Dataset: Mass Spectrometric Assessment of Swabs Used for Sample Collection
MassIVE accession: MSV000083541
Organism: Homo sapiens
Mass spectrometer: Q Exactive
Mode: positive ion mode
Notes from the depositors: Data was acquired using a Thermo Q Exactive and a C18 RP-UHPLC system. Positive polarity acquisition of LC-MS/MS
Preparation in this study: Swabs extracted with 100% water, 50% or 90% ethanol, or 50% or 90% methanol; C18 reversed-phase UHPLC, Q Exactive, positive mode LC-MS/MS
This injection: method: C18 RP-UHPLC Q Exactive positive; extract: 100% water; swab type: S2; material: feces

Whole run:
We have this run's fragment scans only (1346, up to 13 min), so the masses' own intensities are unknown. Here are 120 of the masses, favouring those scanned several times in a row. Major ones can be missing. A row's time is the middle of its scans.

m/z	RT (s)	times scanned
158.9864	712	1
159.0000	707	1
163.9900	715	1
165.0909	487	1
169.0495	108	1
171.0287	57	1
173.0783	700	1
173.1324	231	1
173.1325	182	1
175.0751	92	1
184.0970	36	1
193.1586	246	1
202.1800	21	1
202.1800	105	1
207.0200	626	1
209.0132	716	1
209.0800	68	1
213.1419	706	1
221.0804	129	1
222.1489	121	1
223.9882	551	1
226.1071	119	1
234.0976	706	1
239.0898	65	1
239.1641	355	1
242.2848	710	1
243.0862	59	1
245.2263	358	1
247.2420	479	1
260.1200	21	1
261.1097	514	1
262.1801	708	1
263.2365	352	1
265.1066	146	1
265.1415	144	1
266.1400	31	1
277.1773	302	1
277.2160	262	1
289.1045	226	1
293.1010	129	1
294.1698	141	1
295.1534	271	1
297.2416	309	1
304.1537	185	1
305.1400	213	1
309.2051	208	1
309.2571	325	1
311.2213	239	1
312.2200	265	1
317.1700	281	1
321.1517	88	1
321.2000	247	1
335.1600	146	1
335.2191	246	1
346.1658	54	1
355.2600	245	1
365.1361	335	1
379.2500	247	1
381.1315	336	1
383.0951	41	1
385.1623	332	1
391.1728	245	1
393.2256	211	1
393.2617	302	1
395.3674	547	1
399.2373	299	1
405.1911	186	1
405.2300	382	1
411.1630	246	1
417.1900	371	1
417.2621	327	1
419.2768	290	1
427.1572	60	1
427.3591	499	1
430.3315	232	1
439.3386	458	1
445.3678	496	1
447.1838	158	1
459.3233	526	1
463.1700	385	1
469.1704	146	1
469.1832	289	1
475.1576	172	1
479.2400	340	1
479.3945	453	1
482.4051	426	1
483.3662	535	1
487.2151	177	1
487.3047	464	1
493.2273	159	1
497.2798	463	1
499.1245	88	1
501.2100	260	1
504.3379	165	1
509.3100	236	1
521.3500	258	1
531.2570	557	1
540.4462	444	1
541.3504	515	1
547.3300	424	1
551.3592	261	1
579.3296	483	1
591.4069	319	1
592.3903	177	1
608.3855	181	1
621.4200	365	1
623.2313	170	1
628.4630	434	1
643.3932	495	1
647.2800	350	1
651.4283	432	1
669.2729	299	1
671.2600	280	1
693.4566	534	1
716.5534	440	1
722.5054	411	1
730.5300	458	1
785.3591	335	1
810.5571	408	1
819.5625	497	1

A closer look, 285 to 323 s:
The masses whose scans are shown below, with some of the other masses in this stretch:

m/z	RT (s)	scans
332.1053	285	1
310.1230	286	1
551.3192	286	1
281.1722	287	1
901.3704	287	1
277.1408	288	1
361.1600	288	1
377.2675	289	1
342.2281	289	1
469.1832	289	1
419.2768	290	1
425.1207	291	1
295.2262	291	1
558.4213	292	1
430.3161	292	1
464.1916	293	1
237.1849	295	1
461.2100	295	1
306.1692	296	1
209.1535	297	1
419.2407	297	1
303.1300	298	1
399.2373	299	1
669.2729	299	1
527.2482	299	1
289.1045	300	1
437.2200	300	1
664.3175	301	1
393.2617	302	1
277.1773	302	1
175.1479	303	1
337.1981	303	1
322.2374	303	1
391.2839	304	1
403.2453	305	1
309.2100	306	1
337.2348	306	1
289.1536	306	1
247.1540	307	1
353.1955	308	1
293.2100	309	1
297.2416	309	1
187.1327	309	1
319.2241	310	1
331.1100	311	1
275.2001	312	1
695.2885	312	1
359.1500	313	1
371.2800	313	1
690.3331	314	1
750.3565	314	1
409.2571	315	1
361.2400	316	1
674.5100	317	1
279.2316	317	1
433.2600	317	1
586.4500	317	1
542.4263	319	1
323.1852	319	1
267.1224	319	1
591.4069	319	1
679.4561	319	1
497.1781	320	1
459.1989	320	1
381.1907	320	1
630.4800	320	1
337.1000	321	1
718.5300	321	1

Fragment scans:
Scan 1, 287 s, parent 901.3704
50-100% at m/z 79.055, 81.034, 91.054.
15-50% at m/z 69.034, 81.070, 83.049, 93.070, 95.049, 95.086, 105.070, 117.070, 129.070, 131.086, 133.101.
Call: Fragments with one fitting formula: 105.070 C8H9+, 91.054 C7H7+, 83.049 C5H7O+, 81.034 C5H5O+, 79.055 C6H7+.

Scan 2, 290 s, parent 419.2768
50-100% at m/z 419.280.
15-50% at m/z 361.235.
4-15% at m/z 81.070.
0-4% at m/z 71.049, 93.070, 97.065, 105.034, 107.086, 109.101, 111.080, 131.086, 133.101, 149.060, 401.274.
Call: Fragments with one fitting formula: 109.101 C8H13+, 107.086 C8H11+, 97.065 C6H9O+, 93.070 C7H9+, 81.070 C6H9+.

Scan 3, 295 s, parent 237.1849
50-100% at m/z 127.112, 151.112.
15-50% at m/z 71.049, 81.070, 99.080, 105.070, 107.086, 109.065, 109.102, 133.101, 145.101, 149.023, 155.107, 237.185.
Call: The ion is C15H25O2+.

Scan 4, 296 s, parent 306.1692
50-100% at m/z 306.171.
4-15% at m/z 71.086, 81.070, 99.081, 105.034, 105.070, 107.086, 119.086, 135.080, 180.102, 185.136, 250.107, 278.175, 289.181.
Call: Ion formula probably C17H24NO4+.
Chance of each structure for C17H20O4 [M+NH4]+: Cc1cc(Cc2cc(C)c(O)c(CO)c2)cc(CO)c1O: 14% | something else: 86%

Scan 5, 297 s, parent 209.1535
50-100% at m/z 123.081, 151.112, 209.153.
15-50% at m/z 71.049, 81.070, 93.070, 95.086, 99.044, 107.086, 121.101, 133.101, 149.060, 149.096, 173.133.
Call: The ion is C13H21O2+.

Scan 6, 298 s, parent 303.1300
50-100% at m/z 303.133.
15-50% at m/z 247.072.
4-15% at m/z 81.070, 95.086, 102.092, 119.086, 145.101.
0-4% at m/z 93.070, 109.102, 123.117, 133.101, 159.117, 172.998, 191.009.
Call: Fragments with one fitting formula: 145.101 C11H13+, 119.086 C9H11+, 102.092 C5H12NO+, 95.086 C7H11+, 81.070 C6H9+.

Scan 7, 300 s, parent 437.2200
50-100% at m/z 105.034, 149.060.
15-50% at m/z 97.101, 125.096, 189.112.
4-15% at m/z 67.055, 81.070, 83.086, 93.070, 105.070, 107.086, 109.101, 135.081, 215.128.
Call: Fragments with one fitting formula: 135.081 C9H11O+, 125.096 C8H13O+, 107.086 C8H11+, 97.101 C7H13+, 93.070 C7H9+.

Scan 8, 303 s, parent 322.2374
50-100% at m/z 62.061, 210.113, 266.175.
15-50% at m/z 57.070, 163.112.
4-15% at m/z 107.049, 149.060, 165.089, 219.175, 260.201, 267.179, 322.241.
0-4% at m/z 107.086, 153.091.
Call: Tentatively CC(C)(C)c1cc(CCC(=O)NCCO)cc(C(C)(C)C)c1O or a related isomer (C19H31NO3, [M+H]+).
Chance of each structure for C19H31NO3 [M+H]+: CC(C)(C)c1cc(CCC(=O)NCCO)cc(C(C)(C)C)c1O: 40% | CC(C)(C)c1cc(CCC(=O)OCCN)cc(C(C)(C)C)c1O (in silico): 5% | something else: 55%

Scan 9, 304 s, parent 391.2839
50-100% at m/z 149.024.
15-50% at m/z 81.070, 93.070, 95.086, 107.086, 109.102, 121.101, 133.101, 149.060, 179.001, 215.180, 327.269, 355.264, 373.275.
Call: The ion is C24H39O4+.

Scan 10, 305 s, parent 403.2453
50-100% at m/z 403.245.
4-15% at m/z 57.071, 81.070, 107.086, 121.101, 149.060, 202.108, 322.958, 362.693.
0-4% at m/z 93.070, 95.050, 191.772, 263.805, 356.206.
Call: Ion formula probably C22H36NaO5+.

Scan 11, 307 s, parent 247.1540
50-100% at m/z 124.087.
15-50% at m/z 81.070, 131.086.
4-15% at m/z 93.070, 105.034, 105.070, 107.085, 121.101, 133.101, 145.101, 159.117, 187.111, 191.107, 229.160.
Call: Ion formula probably C12H23O5+. The call may need more than this one scan.

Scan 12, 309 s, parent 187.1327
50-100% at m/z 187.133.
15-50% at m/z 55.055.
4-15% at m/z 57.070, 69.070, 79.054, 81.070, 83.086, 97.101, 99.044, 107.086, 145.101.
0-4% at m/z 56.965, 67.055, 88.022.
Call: The ion is C10H19O3+.

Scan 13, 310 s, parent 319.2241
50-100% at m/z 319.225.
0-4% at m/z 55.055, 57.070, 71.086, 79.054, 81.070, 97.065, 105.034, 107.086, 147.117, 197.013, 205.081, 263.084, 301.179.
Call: The ion is C18H32NaO3+. This ion alone may not settle the call.

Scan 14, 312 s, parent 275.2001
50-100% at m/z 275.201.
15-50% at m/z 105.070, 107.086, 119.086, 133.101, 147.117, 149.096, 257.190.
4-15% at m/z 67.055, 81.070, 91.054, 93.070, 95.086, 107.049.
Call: The ion is C18H27O2+. Class: Fatty Acyls.

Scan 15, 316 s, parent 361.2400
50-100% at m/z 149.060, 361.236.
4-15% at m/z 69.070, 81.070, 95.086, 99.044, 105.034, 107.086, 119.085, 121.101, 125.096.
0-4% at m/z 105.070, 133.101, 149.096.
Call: Ranked ion formulas (unconfirmed): C19H37O4S+ 0.63. The first would be C19H36O4S as [M+H]+. Fragments with one fitting formula: 125.096 C8H13O+, 119.085 C9H11+, 107.086 C8H11+, 95.086 C7H11+, 69.070 C5H9+.

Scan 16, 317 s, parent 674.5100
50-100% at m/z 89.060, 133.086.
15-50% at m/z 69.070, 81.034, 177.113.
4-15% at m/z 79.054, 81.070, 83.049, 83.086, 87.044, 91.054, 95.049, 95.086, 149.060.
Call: Fragments with one fitting formula: 133.086 C6H13O3+, 89.060 C4H9O2+, 87.044 C4H7O2+, 81.034 C5H5O+, 69.070 C5H9+.

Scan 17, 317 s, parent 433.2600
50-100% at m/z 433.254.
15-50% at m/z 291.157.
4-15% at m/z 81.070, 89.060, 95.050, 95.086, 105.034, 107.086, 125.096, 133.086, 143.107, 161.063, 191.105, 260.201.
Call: Fragments with one fitting formula: 133.086 C6H13O3+, 107.086 C8H11+, 95.086 C7H11+, 89.060 C4H9O2+, 81.070 C6H9+.

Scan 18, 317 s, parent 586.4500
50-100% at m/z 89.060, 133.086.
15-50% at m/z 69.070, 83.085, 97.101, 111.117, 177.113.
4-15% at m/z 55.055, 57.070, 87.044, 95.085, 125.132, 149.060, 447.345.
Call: Ion C29H64NO10+, likely [M+NH4]+ of C29H60O10; structure open.
Chance of each structure for C29H60O10 [M+NH4]+: CCCCCCCCCCCC(O)COCCOCCOCCOCCOCCOCCOCCOCCO (in silico): 11% | CCCCCCCCCCCOCCOCCOCCOCCOCCOCCOCCOCCOCCO: 5% | something else: 84%

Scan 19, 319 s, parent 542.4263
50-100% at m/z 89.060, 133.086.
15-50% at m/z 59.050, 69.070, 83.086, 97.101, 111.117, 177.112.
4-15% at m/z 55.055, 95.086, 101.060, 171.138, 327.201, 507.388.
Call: Ion C27H60NO9+, likely [M+NH4]+ of C27H56O9; structure open.
Chance of each structure for C27H56O9 [M+NH4]+: CCCCCCCCCCCC(O)COCCOCCOCCOCCOCCOCCOCCO (in silico): 9% | CCCCCCCCCCCCOCOCCOCCOCCOCCOCCOCCOCCO: 5% | something else: 86%

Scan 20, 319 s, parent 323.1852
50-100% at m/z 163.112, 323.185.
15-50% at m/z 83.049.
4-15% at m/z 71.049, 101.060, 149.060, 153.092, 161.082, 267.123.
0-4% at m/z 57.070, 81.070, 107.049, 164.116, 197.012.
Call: Ion formula probably C18H27O5+.
Chance of each structure for C18H26O5 [M+H]+: CC(C)(C)c1cc(CCC(=O)OCC2(CO)COC2)ccc1O (in silico): 14% | something else: 86%

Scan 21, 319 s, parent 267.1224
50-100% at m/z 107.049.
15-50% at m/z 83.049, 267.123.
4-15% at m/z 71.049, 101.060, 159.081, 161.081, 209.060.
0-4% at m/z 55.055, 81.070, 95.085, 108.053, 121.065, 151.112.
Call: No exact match. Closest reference: Phomopsolid B, CC=C(C)C(=O)OC1C=CC(=O)OC1C=CC(O)C(C)O ([M+H-H2O]+ 279.1227), shifted by -12.0000 (-C). Ion formula C14H19O5+. The link is tentative.

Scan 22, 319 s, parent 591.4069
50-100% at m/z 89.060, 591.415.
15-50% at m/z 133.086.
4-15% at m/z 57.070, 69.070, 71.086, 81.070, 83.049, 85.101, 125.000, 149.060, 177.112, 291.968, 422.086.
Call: Comes out with scan 18, and the two masses fit one molecule, C29H60O10, as [M+NH4]+ there and [M+Na]+ here. Without that clue: Ranked ion formulas (unconfirmed): C29H60NaO10+ 0.23. Fragments with one fitting formula: 133.086 C6H13O3+, 89.060 C4H9O2+, 85.101 C6H13+, 81.070 C6H9+, 71.086 C5H11+.

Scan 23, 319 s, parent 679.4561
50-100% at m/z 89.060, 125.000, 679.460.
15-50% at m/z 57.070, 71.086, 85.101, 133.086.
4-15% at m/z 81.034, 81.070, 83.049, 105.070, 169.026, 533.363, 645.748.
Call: Fragments with one fitting formula: 133.086 C6H13O3+, 89.060 C4H9O2+, 85.101 C6H13+, 71.086 C5H11+, 57.070 C4H9+.

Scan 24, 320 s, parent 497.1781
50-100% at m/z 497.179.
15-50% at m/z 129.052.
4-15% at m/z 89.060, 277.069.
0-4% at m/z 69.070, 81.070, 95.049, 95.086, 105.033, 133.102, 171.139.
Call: Ion formula probably C25H30NaO9+. This ion alone may not settle the call.

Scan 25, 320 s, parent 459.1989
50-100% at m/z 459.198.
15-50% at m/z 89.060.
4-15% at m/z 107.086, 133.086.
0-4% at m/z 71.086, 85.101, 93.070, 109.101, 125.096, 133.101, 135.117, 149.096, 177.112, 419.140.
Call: Ion formula probably C23H32NaO8+.

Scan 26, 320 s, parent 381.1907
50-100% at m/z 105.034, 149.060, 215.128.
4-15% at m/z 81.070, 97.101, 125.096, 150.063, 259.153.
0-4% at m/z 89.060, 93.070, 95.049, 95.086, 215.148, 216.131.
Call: Ion C20H29O7+, likely [M+H]+ of C20H28O7; structure open. Class: Benzene and substituted derivatives.
Chance of each structure for C20H28O7 [M+H]+: O=C(O)CCCCCCCC(=O)OCCOCCOC(=O)c1ccccc1 (in silico): 20% | something else: 80%

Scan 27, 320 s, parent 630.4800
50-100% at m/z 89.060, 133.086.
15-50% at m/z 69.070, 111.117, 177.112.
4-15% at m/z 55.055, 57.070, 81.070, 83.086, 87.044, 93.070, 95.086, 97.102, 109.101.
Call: Ion C31H68NO11+, likely [M+NH4]+ of C31H64O11; structure open.
Chance of each structure for C31H64O11 [M+NH4]+: CCCCCCCCCCCC(O)COCCOCCOCCOCCOCCOCCOCCOCCOCCO (in silico): 7% | CCCCCCCCCCCOCCOCCOCCOCCOCCOCCOCCOCCOCCOCCO: 3% | something else: 90%

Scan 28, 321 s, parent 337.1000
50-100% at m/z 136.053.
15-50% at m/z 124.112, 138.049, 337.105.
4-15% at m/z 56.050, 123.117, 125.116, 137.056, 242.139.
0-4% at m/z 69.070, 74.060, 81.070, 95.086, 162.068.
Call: Ranked ion formulas (unconfirmed): C19H17N2O2S+ 0.60. The first would be C19H16N2O2S as [M+H]+. Fragments with one fitting formula: 124.112 C8H14N+, 123.117 C9H15+.

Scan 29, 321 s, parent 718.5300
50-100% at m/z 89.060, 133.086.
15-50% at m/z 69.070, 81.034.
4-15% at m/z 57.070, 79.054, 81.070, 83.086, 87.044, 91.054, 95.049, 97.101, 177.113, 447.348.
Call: Tentatively CCCCCCCCCCCOCCOCCOCCOCCOCCOCCOCCOCCOCCOCCOCCOCCO or a related isomer (C35H72O13, [M+NH4]+).
Chance of each structure for C35H72O13 [M+NH4]+: CCCCCCCCCCCOCCOCCOCCOCCOCCOCCOCCOCCOCCOCCOCCOCCO: 23% | something else: 77%

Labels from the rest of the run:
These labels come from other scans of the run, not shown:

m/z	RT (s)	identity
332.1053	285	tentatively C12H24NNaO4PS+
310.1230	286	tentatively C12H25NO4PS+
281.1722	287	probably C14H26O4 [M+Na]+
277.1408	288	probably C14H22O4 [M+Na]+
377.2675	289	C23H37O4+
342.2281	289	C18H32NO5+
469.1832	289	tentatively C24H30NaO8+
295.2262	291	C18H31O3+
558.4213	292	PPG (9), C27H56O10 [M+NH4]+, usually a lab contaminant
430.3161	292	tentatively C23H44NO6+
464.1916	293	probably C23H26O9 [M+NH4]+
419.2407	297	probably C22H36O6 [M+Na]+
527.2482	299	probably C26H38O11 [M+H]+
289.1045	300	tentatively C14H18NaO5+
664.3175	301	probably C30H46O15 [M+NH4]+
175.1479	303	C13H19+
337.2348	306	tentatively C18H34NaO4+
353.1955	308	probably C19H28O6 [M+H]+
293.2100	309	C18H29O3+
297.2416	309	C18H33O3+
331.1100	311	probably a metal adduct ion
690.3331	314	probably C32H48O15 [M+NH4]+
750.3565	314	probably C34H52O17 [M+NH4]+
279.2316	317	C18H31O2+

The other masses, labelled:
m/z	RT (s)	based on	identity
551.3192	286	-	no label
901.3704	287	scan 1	no label
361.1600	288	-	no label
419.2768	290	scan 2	no label
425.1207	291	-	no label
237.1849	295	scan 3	C15H25O2+
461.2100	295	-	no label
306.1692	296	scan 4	tentatively C17H24NO4+
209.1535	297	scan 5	C13H21O2+
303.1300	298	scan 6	no label
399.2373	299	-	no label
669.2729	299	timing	probably [M+Na]+ of the molecule that gives 664.3175 (C30H46O15)
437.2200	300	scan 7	no label
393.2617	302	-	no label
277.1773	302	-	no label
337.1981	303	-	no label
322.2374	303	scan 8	tentatively CC(C)(C)c1cc(CCC(=O)NCCO)cc(C(C)(C)C)c1O or an isomer, C19H31NO3 [M+H]+, usually a lab contaminant
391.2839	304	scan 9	C24H39O4+
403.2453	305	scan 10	tentatively C22H36NaO5+
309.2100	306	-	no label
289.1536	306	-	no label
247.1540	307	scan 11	tentatively C12H23O5+
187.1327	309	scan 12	C10H19O3+
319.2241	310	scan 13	probably C18H32NaO3+
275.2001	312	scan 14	C18H27O2+
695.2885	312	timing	probably [M+Na]+ of the molecule that gives 690.3331 (C32H48O15)
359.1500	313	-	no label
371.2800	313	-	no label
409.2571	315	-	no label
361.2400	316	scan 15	no label
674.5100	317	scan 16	no label
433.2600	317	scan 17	no label
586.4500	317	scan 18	probably C29H60O10 [M+NH4]+
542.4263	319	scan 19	probably C27H56O9 [M+NH4]+
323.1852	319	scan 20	tentatively C18H27O5+
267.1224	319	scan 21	C14H19O5+
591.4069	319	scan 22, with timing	probably [M+Na]+ of the molecule that gives 586.4500 (C29H60O10)
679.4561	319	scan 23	no label
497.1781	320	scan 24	tentatively C25H30NaO9+
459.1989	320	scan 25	tentatively C23H32NaO8+
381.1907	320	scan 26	probably C20H28O7 [M+H]+
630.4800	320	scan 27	probably C31H64O11 [M+NH4]+
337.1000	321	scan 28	no label
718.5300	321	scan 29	tentatively CCCCCCCCCCCOCCOCCOCCOCCOCCOCCOCCOCCOCCOCCOCCOCCO or an isomer, C35H72O13 [M+NH4]+, usually a lab contaminant

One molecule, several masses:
- At 301 s, 2 masses probably come from one molecule, C30H46O15: 664.3175 [M+NH4]+ and 669.2729 [M+Na]+.
- At 314 s, 2 masses probably come from one molecule, C32H48O15: 690.3331 [M+NH4]+ and 695.2885 [M+Na]+.
- At 317 s, 2 masses probably come from one molecule, C29H60O10: 586.4500 [M+NH4]+ and 591.4069 [M+Na]+.